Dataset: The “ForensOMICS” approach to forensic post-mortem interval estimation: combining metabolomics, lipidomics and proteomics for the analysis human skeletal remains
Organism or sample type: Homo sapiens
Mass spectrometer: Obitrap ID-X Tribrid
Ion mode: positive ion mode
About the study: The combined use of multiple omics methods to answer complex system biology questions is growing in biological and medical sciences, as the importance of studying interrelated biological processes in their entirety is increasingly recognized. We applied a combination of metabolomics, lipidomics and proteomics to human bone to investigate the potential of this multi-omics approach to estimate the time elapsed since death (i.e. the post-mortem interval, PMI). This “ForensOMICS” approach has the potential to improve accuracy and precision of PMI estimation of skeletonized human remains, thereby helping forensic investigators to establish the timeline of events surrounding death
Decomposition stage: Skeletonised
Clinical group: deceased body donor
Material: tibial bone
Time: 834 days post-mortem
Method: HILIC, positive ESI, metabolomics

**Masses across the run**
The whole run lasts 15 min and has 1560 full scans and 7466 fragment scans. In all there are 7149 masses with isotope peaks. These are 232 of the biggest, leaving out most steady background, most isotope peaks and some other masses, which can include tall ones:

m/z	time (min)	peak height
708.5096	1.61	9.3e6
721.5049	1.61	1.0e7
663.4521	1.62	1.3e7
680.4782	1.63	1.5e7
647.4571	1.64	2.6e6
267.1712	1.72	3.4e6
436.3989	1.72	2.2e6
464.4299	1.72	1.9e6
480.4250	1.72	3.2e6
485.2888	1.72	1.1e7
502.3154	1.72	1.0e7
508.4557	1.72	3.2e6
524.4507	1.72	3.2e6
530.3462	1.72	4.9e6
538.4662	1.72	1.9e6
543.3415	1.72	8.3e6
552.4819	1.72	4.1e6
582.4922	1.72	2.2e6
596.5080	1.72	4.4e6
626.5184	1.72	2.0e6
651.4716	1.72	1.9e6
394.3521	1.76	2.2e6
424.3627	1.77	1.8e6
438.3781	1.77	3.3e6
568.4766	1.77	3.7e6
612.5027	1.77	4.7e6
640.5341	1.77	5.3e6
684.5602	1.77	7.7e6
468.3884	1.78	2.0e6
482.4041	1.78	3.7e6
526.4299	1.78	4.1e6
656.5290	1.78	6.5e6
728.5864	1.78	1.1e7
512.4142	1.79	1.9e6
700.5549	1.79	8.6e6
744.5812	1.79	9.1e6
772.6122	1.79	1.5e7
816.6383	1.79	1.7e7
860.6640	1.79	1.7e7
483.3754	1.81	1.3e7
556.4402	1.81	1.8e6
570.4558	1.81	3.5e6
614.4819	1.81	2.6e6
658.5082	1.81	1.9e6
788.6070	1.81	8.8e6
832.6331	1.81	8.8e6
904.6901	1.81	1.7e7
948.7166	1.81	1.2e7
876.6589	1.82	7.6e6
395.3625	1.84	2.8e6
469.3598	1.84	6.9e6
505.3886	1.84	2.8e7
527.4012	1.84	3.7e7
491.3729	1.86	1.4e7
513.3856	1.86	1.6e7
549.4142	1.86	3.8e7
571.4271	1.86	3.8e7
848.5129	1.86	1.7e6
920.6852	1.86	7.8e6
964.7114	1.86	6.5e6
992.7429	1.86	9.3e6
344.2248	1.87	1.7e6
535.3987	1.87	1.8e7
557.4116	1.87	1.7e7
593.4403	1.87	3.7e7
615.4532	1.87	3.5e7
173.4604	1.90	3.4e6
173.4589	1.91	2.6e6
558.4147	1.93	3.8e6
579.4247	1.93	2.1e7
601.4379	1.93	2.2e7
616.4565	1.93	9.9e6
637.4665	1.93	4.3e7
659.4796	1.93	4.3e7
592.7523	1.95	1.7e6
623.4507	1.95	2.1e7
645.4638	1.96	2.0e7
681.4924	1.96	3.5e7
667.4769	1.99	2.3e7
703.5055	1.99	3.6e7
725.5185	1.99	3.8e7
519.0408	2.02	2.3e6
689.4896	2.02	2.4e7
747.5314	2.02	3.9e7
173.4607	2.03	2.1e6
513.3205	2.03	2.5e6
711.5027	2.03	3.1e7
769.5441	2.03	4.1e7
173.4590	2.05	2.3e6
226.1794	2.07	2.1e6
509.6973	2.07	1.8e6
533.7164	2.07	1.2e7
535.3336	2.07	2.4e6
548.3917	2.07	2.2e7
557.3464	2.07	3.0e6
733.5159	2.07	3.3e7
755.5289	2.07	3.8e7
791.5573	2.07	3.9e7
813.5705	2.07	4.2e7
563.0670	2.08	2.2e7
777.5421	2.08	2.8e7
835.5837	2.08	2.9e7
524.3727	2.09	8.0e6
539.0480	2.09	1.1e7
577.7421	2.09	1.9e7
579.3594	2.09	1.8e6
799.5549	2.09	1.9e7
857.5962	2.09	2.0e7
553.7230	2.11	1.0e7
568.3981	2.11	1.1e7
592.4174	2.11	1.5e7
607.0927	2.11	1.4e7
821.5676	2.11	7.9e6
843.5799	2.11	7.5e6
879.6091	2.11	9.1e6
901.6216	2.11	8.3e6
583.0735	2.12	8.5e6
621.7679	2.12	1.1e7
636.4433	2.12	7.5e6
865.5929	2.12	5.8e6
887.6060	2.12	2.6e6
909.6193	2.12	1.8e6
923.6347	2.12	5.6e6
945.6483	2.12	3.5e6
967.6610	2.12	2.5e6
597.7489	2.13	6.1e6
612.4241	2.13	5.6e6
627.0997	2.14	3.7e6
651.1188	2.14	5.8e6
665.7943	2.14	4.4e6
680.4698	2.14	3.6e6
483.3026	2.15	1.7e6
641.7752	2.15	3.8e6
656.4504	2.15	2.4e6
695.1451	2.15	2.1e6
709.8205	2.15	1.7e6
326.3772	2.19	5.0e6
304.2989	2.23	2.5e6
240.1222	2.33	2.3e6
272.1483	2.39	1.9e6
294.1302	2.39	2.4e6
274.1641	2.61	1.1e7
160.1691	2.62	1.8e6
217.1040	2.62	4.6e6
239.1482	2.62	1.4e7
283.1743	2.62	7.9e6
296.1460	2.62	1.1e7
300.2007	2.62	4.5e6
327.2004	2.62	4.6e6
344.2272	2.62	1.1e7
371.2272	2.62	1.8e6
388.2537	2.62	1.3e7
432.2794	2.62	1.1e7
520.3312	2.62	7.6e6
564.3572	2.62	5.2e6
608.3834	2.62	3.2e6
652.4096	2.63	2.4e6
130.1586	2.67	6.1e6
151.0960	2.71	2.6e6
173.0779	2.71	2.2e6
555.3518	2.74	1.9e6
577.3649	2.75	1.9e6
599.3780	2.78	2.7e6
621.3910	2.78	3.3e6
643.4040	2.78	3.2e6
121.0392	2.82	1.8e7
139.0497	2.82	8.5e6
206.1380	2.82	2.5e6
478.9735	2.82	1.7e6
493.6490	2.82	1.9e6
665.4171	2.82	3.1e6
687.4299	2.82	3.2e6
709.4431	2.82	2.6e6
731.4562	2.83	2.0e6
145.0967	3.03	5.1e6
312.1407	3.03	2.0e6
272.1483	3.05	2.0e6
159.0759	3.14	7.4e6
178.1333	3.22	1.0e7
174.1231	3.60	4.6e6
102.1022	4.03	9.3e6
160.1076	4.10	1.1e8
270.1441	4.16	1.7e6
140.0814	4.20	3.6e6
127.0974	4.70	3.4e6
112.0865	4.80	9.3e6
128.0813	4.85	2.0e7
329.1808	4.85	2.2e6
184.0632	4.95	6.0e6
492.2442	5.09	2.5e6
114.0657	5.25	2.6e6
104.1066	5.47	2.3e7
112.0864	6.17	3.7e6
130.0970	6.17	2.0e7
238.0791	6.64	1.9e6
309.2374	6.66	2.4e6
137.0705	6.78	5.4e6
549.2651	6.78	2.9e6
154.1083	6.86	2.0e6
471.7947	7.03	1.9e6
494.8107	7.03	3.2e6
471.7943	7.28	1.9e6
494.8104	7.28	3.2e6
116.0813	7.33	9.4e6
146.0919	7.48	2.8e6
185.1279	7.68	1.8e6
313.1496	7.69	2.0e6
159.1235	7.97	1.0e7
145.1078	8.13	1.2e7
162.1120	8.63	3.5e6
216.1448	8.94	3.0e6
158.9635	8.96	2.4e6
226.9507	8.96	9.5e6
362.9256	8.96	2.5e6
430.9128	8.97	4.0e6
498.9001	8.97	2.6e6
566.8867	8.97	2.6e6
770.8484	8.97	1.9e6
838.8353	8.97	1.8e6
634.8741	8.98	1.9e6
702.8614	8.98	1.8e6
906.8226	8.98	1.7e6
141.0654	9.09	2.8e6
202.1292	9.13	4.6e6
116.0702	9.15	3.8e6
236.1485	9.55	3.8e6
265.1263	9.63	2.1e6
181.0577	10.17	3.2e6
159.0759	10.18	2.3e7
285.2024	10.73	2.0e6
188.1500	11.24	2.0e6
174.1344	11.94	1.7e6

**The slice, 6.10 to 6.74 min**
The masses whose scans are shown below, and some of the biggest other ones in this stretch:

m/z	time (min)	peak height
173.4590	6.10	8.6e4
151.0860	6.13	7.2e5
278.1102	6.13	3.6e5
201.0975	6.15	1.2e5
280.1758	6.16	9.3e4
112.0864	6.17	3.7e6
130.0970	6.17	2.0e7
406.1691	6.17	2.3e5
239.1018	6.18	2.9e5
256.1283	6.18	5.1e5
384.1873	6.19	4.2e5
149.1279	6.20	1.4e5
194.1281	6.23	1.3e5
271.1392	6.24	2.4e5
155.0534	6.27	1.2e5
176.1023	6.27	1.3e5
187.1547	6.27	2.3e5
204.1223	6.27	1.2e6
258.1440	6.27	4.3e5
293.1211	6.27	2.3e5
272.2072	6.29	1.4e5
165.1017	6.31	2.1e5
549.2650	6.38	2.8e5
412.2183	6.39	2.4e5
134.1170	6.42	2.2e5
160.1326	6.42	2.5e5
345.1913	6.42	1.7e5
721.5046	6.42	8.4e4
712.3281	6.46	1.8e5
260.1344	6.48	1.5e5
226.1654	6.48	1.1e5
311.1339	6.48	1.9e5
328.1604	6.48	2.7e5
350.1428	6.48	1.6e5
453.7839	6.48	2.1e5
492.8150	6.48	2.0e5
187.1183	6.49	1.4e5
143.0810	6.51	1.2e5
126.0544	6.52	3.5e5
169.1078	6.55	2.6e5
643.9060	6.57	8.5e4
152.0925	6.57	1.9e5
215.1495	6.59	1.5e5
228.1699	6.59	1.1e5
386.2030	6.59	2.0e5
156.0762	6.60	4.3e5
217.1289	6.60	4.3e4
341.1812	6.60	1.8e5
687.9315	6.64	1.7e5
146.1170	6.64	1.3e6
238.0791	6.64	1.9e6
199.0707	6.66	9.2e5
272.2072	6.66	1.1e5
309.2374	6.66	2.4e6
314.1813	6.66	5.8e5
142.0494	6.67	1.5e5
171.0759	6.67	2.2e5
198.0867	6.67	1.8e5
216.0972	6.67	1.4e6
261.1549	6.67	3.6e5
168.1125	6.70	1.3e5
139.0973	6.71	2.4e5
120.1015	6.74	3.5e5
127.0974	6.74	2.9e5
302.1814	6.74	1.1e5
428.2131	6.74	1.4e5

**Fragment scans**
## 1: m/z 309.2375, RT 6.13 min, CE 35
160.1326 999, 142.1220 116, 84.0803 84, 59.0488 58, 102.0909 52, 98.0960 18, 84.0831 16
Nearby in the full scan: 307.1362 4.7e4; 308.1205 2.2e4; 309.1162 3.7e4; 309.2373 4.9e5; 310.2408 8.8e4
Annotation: Likely formula C14H32N2O5 ([M+H]+, ion C14H33N2O5+). Estimated probability 0.96. Likely class: Organonitrogen compounds.
Fragment ions: 59.0488 C3H7O+; 84.0803 C5H10N+; 102.0909 C5H12NO+; 142.1220 C8H16NO+; 160.1326 C8H18NO2+
Candidates for C14H32N2O5 [M+H]+, with the chance of each: 0.12 CC(O)CN(CC[N+]([O-])(CC(C)O)CC(C)O)CC(C)O (in silico); 0.06 CC(O)CN(CCN(CC(C)O)CC(O)CO)CC(C)O (in silico); 0.82 other

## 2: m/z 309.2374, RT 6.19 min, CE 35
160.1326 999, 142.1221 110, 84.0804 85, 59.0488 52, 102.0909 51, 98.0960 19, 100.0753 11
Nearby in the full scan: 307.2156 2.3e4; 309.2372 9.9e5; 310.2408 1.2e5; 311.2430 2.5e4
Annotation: Likely formula C14H32N2O5 ([M+H]+, ion C14H33N2O5+). Estimated probability 0.96. Likely class: Organonitrogen compounds.
Fragment ions: 59.0488 C3H7O+; 84.0804 C5H10N+; 102.0909 C5H12NO+; 142.1221 C8H16NO+; 160.1326 C8H18NO2+
Candidates for C14H32N2O5 [M+H]+, with the chance of each: 0.12 CC(O)CN(CC[N+]([O-])(CC(C)O)CC(C)O)CC(C)O (in silico); 0.06 CC(O)CN(CCN(CC(C)O)CC(O)CO)CC(C)O (in silico); 0.82 other

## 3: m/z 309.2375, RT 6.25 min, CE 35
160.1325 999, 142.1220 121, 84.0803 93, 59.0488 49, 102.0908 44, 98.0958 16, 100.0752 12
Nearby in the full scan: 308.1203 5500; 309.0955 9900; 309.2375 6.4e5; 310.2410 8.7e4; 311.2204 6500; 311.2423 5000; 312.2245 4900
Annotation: Likely formula C14H32N2O5 ([M+H]+, ion C14H33N2O5+). Estimated probability 0.96. Likely class: Organonitrogen compounds.
Fragment ions: 59.0488 C3H7O+; 84.0803 C5H10N+; 102.0908 C5H12NO+; 142.1220 C8H16NO+; 160.1325 C8H18NO2+
Candidates for C14H32N2O5 [M+H]+, with the chance of each: 0.12 CC(O)CN(CC[N+]([O-])(CC(C)O)CC(C)O)CC(C)O (in silico); 0.06 CC(O)CN(CCN(CC(C)O)CC(O)CO)CC(C)O (in silico); 0.82 other

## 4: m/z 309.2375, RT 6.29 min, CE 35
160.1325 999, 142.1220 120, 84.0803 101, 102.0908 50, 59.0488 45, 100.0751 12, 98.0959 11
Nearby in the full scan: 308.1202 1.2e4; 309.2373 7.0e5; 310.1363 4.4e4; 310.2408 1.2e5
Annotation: Likely formula C14H32N2O5 ([M+H]+, ion C14H33N2O5+). Estimated probability 0.96. Likely class: Organonitrogen compounds.
Fragment ions: 59.0488 C3H7O+; 84.0803 C5H10N+; 102.0908 C5H12NO+; 142.1220 C8H16NO+; 160.1325 C8H18NO2+
Candidates for C14H32N2O5 [M+H]+, with the chance of each: 0.12 CC(O)CN(CC[N+]([O-])(CC(C)O)CC(C)O)CC(C)O (in silico); 0.06 CC(O)CN(CCN(CC(C)O)CC(O)CO)CC(C)O (in silico); 0.82 other

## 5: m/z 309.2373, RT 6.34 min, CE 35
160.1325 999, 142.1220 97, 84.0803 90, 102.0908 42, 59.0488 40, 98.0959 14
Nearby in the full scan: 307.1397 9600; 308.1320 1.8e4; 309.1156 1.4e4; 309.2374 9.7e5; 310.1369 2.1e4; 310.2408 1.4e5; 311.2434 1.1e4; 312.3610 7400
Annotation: Likely formula C14H32N2O5 ([M+H]+, ion C14H33N2O5+). Estimated probability 0.96. Likely class: Organonitrogen compounds.
Fragment ions: 84.0803 C5H10N+; 102.0908 C5H12NO+; 142.1220 C8H16NO+; 160.1325 C8H18NO2+
Candidates for C14H32N2O5 [M+H]+, with the chance of each: 0.12 CC(O)CN(CC[N+]([O-])(CC(C)O)CC(C)O)CC(C)O (in silico); 0.06 CC(O)CN(CCN(CC(C)O)CC(O)CO)CC(C)O (in silico); 0.82 other

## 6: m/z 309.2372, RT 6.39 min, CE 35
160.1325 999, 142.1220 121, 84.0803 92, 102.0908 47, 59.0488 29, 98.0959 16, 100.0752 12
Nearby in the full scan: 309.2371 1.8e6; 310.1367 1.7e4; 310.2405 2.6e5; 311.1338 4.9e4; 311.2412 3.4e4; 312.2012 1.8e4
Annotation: Likely formula C14H32N2O5 ([M+H]+, ion C14H33N2O5+). Estimated probability 0.96. Likely class: Organonitrogen compounds.
Fragment ions: 84.0803 C5H10N+; 102.0908 C5H12NO+; 142.1220 C8H16NO+; 160.1325 C8H18NO2+
Candidates for C14H32N2O5 [M+H]+, with the chance of each: 0.12 CC(O)CN(CC[N+]([O-])(CC(C)O)CC(C)O)CC(C)O (in silico); 0.06 CC(O)CN(CCN(CC(C)O)CC(O)CO)CC(C)O (in silico); 0.82 other

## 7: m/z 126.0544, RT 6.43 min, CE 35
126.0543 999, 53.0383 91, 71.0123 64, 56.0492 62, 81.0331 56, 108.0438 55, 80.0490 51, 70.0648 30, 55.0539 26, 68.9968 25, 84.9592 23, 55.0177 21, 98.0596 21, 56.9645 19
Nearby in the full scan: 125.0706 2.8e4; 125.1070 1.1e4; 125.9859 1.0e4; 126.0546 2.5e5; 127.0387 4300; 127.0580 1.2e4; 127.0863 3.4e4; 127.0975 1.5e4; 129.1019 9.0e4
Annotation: Ion formula C6H8NO2+; adduct and structure open. Estimated probability 1.00.
Fragment ions: 53.0383 C4H5+; 55.0177 C3H3O+; 55.0539 C4H7+; 56.0492 C3H6N+; 68.9968 C3HO2+; 70.0648 C4H8N+; 71.0123 C3H3O2+; 80.0490 C5H6N+; 81.0331 C5H5O+; 98.0596 C5H8NO+; 108.0438 C6H6NO+; 126.0543 precursor

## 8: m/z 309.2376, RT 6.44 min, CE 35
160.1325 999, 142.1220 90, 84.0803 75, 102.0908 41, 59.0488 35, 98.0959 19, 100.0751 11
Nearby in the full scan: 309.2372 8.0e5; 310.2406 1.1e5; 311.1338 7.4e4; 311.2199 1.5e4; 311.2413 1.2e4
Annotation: Likely formula C14H32N2O5 ([M+H]+, ion C14H33N2O5+). Estimated probability 0.96. Likely class: Organonitrogen compounds.
Fragment ions: 84.0803 C5H10N+; 102.0908 C5H12NO+; 142.1220 C8H16NO+; 160.1325 C8H18NO2+
Candidates for C14H32N2O5 [M+H]+, with the chance of each: 0.12 CC(O)CN(CC[N+]([O-])(CC(C)O)CC(C)O)CC(C)O (in silico); 0.06 CC(O)CN(CCN(CC(C)O)CC(O)CO)CC(C)O (in silico); 0.82 other

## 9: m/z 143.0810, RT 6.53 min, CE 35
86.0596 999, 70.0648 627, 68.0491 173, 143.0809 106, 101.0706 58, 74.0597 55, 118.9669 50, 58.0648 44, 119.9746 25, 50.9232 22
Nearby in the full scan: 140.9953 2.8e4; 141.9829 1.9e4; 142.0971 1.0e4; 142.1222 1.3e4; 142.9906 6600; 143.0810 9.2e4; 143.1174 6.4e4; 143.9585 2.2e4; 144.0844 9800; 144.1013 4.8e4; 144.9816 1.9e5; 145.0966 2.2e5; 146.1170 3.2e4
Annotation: Ion formula C6H11N2O2+; adduct and structure open. Estimated probability 1.00.
Fragment ions: 58.0648 C3H8N+; 68.0491 C4H6N+; 70.0648 C4H8N+; 74.0597 C3H8NO+; 86.0596 C4H8NO+; 101.0706 C4H9N2O+; 143.0809 precursor

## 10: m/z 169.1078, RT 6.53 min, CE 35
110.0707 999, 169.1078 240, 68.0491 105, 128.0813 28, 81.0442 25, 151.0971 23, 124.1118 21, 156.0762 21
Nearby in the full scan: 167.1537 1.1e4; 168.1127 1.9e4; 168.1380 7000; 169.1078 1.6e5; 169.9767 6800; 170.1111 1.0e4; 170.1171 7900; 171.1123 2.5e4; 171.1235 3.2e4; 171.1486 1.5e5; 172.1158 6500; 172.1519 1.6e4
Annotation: Ion formula C7H13N4O+; adduct and structure open. Estimated probability 0.99.
Fragment ions: 68.0491 C4H6N+; 110.0707 C5H8N3+; 169.1078 precursor

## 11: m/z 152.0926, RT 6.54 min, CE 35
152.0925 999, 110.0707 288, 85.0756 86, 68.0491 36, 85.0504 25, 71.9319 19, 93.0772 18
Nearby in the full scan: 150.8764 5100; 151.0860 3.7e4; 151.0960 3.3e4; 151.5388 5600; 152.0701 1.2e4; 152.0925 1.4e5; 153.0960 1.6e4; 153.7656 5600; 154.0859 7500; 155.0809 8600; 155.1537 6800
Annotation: Likely formula C6H9N5 ([M+H]+, ion C6H10N5+). Estimated probability 0.88.
Fragment ions: 68.0491 C4H6N+; 85.0756 C4H9N2+; 110.0707 C5H8N3+; 152.0925 precursor
Candidates for C6H9N5 [M+H]+, with the chance of each: 0.07 6-cyclopropyl-1,3,5-triazine-2,4-diamine, Nc1nc(N)nc(C2CC2)n1; 0.06 6-prop-1-en-2-yl-1,3,5-triazine-2,4-diamine, C=C(C)c1nc(N)nc(N)n1; 0.03 N=c1nc(N)nc2n1CCC2 (in silico); 0.84 other

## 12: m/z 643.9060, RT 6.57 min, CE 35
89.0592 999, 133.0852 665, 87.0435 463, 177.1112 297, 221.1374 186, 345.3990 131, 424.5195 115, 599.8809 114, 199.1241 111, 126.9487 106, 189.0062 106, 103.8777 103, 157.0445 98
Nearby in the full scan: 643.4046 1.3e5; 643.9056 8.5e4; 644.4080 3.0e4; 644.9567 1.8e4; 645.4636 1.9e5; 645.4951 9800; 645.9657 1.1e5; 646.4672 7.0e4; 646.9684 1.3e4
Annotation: Unknown. The spectrum may be mixed.

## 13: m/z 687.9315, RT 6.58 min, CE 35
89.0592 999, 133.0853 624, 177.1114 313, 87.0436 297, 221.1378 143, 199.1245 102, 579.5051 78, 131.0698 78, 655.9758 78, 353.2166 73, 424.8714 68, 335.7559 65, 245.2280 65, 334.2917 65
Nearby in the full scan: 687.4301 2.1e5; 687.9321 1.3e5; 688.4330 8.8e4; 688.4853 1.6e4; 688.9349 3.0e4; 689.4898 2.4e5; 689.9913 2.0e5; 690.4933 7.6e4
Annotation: No confident match or formula. The spectrum may be mixed.

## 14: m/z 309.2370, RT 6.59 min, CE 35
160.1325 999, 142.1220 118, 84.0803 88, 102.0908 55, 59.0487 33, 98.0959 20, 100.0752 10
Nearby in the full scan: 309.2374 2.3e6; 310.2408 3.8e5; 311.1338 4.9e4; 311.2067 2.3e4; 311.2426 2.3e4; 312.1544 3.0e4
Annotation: Likely formula C14H32N2O5 ([M+H]+, ion C14H33N2O5+). Estimated probability 0.96. Likely class: Organonitrogen compounds.
Fragment ions: 84.0803 C5H10N+; 102.0908 C5H12NO+; 142.1220 C8H16NO+; 160.1325 C8H18NO2+
Candidates for C14H32N2O5 [M+H]+, with the chance of each: 0.12 CC(O)CN(CC[N+]([O-])(CC(C)O)CC(C)O)CC(C)O (in silico); 0.06 CC(O)CN(CCN(CC(C)O)CC(O)CO)CC(C)O (in silico); 0.82 other

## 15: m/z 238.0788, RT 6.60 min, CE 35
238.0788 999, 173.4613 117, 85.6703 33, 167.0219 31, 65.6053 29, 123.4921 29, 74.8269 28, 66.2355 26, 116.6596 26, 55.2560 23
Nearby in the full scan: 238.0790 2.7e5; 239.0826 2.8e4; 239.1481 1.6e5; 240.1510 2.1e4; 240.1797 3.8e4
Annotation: Ion formula C8H13N3NaO4+; adduct and structure open. Another ion of the same compound would help confirm this.

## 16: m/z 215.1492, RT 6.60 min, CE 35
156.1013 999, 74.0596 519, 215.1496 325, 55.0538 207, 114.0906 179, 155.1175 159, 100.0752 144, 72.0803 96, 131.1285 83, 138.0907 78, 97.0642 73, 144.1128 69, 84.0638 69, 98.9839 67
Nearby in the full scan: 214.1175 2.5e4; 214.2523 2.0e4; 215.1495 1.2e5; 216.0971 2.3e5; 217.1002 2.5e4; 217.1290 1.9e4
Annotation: Likely formula C9H18N4O2 ([M+H]+, ion C9H19N4O2+). Estimated probability 0.71.
Fragment ions: 55.0538 C4H7+; 72.0803 C4H10N+; 74.0596 C3H8NO+; 97.0642 C6H9O+; 100.0752 C5H10NO+; 114.0906 C6H12NO+; 131.1285 C5H15N4+; 138.0907 C8H12NO+; 144.1128 C6H14N3O+; 155.1175 C8H15N2O+; 156.1013 C8H14NO2+; 215.1496 precursor

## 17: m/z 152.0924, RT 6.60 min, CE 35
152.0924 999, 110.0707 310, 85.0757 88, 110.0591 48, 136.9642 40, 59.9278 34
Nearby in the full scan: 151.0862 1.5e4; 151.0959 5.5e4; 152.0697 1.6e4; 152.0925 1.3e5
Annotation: Likely formula C6H9N5 ([M+H]+, ion C6H10N5+). Estimated probability 0.82.
Fragment ions: 85.0757 C4H9N2+; 110.0591 C4H6N4+•; 110.0707 C5H8N3+; 152.0924 precursor
Candidates for C6H9N5 [M+H]+, with the chance of each: 0.15 6-cyclopropyl-1,3,5-triazine-2,4-diamine, Nc1nc(N)nc(C2CC2)n1; 0.85 other

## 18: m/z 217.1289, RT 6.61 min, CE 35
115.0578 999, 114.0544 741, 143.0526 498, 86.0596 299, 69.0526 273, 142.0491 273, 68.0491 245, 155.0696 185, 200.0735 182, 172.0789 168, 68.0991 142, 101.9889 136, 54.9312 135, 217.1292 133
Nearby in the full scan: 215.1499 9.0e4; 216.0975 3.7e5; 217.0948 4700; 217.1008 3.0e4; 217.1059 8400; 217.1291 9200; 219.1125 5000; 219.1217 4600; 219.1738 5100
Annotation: Best ion formula, uncertain: C8H17N4O3+. Another ion of the same compound would help confirm this. Some main peaks are unassigned, so the spectrum may be mixed. The spectrum may be mixed.

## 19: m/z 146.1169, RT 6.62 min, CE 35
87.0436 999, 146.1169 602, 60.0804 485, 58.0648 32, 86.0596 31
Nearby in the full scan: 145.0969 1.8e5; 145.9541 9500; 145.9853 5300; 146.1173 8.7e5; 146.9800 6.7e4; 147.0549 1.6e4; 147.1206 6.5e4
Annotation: Tentatively Deoxycarnitine, C[N+](C)(C)CCCC(=O)O (C7H16NO2, [M]+). Estimated probability 0.67.
Fragment ions: 60.0804 C3H10N+; 87.0436 C4H7O2+; 146.1169 precursor
Candidates for C7H16NO2 [M]+, with the chance of each: 0.67 Deoxycarnitine, C[N+](C)(C)CCCC(=O)O; 0.16 Acetylcholine, CC(=O)OCC[N+](C)(C)C; 0.17 other

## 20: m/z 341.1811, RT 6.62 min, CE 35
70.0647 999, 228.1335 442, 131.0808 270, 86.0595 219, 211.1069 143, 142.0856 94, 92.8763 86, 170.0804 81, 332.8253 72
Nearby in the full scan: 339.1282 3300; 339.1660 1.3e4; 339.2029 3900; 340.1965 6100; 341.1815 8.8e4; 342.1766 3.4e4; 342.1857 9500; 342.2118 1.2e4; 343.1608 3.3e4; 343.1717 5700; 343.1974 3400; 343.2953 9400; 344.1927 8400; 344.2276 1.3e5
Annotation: Ranked ion formulas (unconfirmed): C15H25N4O5+, score 0.77. If right, neutral C15H24N4O5, [M+H]+. Assuming C15H25N4O5+: assigned ions: 228.1335 C10H18N3O3+, 211.1069 C10H15N2O3+, 170.0804 C8H12NO3+, 142.0856 C7H12NO2+, 131.0808 C5H11N2O2+, 86.0595 C4H8NO+, 70.0647 C4H8N+.

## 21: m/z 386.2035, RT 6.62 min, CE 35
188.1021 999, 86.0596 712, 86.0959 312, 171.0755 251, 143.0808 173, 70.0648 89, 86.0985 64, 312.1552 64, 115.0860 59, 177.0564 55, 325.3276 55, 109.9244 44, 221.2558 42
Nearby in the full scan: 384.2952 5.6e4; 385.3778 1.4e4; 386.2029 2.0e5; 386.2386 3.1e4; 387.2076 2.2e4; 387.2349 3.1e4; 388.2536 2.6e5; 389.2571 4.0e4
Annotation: Not annotated.

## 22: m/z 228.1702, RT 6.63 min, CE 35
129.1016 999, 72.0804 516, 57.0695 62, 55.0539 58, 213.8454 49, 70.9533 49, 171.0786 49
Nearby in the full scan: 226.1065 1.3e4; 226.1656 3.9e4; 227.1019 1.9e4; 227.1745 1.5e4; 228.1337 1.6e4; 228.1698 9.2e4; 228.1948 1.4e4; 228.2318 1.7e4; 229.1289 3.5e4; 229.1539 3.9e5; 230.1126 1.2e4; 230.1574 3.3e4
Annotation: Likely formula C11H21N3O2 ([M+H]+, ion C11H22N3O2+). Estimated probability 0.97. Likely class: Carboxylic acids and derivatives.
Fragment ions: 55.0539 C4H7+; 57.0695 C4H9+; 72.0804 C4H10N+; 129.1016 C6H13N2O+

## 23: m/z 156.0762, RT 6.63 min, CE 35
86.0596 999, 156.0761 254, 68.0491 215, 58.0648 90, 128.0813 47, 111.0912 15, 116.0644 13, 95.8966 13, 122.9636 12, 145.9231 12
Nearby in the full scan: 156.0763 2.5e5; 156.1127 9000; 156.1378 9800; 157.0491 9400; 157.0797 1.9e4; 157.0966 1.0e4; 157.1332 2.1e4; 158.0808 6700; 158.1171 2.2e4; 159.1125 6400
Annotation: Likely formula C6H9N3O2 ([M+H]+, ion C6H10N3O2+). Estimated probability 0.99.
Fragment ions: 58.0648 C3H8N+; 68.0491 C4H6N+; 86.0596 C4H8NO+; 128.0813 C5H10N3O+; 156.0761 precursor

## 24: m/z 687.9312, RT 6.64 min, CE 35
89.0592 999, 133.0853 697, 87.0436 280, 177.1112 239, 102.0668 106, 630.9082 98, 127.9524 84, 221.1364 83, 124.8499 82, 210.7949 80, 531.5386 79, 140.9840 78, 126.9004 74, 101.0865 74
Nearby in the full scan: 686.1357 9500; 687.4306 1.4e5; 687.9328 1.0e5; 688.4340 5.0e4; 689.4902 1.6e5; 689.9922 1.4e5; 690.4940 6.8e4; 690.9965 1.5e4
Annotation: Unknown. The spectrum may be mixed.

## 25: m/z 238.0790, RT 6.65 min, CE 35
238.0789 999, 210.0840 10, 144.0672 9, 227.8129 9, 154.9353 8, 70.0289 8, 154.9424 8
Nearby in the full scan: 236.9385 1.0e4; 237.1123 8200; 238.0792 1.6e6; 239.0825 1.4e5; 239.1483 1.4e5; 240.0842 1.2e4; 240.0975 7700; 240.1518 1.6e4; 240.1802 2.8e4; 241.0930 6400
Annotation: Ion formula C8H13N3NaO4+; adduct and structure open. Another ion of the same compound would help confirm this.

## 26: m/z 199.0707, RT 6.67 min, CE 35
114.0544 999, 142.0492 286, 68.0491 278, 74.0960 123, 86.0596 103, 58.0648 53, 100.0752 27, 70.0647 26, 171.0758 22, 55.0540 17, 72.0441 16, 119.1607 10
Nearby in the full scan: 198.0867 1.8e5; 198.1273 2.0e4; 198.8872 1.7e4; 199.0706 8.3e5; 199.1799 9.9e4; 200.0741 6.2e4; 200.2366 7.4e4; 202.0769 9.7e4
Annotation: Ion formula C8H11N2O4+; adduct and structure open. Estimated probability 0.98.
Fragment ions: 58.0648 C3H8N+; 68.0491 C4H6N+; 86.0596 C4H8NO+; 114.0544 C5H8NO2+; 142.0492 C6H8NO3+

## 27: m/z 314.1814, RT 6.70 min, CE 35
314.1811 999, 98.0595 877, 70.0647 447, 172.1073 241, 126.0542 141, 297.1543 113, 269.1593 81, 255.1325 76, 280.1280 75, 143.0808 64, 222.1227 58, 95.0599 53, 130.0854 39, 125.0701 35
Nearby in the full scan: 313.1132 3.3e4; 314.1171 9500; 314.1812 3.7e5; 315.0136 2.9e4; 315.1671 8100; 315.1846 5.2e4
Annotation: Likely formula C13H23N5O4 ([M+H]+, ion C13H24N5O4+). Estimated probability 0.98. Likely class: Carboxylic acids and derivatives.
Fragment ions: 70.0647 C4H8N+; 95.0599 C5H7N2+; 98.0595 C5H8NO+; 126.0542 C6H8NO2+; 130.0854 C6H12NO2+; 143.0808 C6H11N2O2+; 172.1073 C7H14N3O2+; 222.1227 C11H16N3O2+; 255.1325 C12H19N2O4+; 269.1593 C12H21N4O3+; 297.1543 C13H21N4O4+; 314.1811 precursor
Candidates for C13H23N5O4 [M+H]+, with the chance of each: 0.15 COC(=O)C(CCCN=C(N)N)NC(=O)C1CCCN1C=O (in silico); 0.85 other

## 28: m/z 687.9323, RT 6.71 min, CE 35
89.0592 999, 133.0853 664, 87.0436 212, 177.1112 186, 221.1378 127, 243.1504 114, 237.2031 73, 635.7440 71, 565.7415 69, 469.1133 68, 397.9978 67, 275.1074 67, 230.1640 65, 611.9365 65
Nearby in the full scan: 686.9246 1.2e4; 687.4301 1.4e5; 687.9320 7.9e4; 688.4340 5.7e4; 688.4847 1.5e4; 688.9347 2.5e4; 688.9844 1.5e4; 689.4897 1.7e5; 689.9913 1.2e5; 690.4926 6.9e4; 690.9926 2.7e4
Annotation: No confident match or formula. The spectrum may be mixed.

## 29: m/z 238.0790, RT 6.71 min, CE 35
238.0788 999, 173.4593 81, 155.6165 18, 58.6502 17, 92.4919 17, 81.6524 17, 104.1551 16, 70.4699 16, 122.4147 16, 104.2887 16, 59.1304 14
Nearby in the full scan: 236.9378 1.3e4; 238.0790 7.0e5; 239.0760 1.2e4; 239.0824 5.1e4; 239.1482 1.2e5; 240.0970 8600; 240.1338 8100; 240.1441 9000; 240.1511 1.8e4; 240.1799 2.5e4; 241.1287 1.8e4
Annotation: Ion formula C8H13N3NaO4+; adduct and structure open. Another ion of the same compound would help confirm this.

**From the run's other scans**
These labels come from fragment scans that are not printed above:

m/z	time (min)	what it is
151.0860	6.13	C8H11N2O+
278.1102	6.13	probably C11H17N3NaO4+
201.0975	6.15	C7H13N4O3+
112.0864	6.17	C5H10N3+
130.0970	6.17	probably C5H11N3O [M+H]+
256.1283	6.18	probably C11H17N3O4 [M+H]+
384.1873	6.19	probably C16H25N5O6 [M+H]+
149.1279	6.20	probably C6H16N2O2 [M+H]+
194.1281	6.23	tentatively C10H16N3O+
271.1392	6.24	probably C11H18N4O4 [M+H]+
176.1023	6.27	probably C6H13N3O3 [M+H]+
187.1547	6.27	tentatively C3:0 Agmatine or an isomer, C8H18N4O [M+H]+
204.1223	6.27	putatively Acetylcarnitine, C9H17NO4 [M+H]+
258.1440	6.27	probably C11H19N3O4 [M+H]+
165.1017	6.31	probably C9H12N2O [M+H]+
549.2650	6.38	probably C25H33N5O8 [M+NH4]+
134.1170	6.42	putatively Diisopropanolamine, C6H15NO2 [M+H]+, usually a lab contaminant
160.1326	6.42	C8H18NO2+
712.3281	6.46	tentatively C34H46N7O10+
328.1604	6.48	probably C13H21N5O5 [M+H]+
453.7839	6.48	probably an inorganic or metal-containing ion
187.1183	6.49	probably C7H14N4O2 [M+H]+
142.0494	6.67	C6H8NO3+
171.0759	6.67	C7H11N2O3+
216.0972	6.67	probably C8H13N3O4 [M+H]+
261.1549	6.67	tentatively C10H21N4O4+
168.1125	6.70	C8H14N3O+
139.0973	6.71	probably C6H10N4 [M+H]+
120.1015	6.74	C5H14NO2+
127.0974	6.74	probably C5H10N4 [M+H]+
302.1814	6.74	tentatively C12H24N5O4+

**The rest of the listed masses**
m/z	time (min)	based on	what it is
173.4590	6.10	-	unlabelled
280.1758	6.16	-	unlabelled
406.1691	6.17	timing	probably [M+Na]+ of the molecule that gives 384.1873 (C16H25N5O6)
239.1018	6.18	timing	probably [M+H-NH3]+ of the molecule that gives 256.1283 (C11H17N3O4)
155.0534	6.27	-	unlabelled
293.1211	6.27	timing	probably [M+Na]+ of the molecule that gives 271.1392 (C11H18N4O4)
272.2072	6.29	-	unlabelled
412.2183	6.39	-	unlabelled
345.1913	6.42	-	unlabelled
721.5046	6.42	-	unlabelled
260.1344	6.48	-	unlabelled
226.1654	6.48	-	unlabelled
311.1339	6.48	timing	probably [M+H-NH3]+ of the molecule that gives 328.1604 (C13H21N5O5)
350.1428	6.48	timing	probably [M+Na]+ of the molecule that gives 328.1604 (C13H21N5O5)
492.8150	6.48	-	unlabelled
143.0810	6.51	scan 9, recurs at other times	C6H11N2O2+ (perhaps background, or a peak's tail)
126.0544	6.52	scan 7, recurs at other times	C6H8NO2+ (perhaps background, or a peak's tail)
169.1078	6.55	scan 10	C7H13N4O+
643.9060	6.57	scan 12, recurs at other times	unlabelled (perhaps background, or a peak's tail)
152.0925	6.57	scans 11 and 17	probably C6H9N5 [M+H]+
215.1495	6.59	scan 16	probably C9H18N4O2 [M+H]+
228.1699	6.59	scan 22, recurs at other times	probably C11H21N3O2 [M+H]+ (perhaps background, or a peak's tail)
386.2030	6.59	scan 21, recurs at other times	unlabelled (perhaps background, or a peak's tail)
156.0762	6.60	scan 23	probably C6H9N3O2 [M+H]+
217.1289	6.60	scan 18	tentatively C8H17N4O3+ (the spectrum may be mixed)
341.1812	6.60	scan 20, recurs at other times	unlabelled (perhaps background, or a peak's tail)
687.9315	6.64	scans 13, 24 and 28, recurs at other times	unlabelled (perhaps background, or a peak's tail)
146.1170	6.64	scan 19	tentatively Deoxycarnitine, C7H16NO2 [M]+
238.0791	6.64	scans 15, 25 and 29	probably C8H13N3NaO4+
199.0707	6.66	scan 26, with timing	probably [M+H-NH3]+ of the molecule that gives 216.0972 (C8H13N3O4)
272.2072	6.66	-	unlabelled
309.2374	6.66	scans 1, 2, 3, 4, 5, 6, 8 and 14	probably C14H32N2O5 [M+H]+
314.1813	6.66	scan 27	probably C13H23N5O4 [M+H]+
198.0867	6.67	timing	probably [M+H-H2O]+ of the molecule that gives 216.0972 (C8H13N3O4)
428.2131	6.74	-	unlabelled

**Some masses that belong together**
- At 6.18 min, 2 masses probably come from one molecule, C11H17N3O4: 256.1283 [M+H]+ and 239.1018 [M+H-NH3]+.
- At 6.19 min, 2 masses probably come from one molecule, C16H25N5O6: 384.1873 [M+H]+ and 406.1691 [M+Na]+.
- At 6.24 min, 2 masses probably come from one molecule, C11H18N4O4: 271.1392 [M+H]+ and 293.1211 [M+Na]+.
- At 6.48 min, 3 masses probably come from one molecule, C13H21N5O5: 328.1604 [M+H]+, 350.1428 [M+Na]+ and 311.1339 [M+H-NH3]+.
- At 6.67 min, 3 masses probably come from one molecule, C8H13N3O4: 216.0972 [M+H]+, 198.0867 [M+H-H2O]+ and 199.0707 [M+H-NH3]+.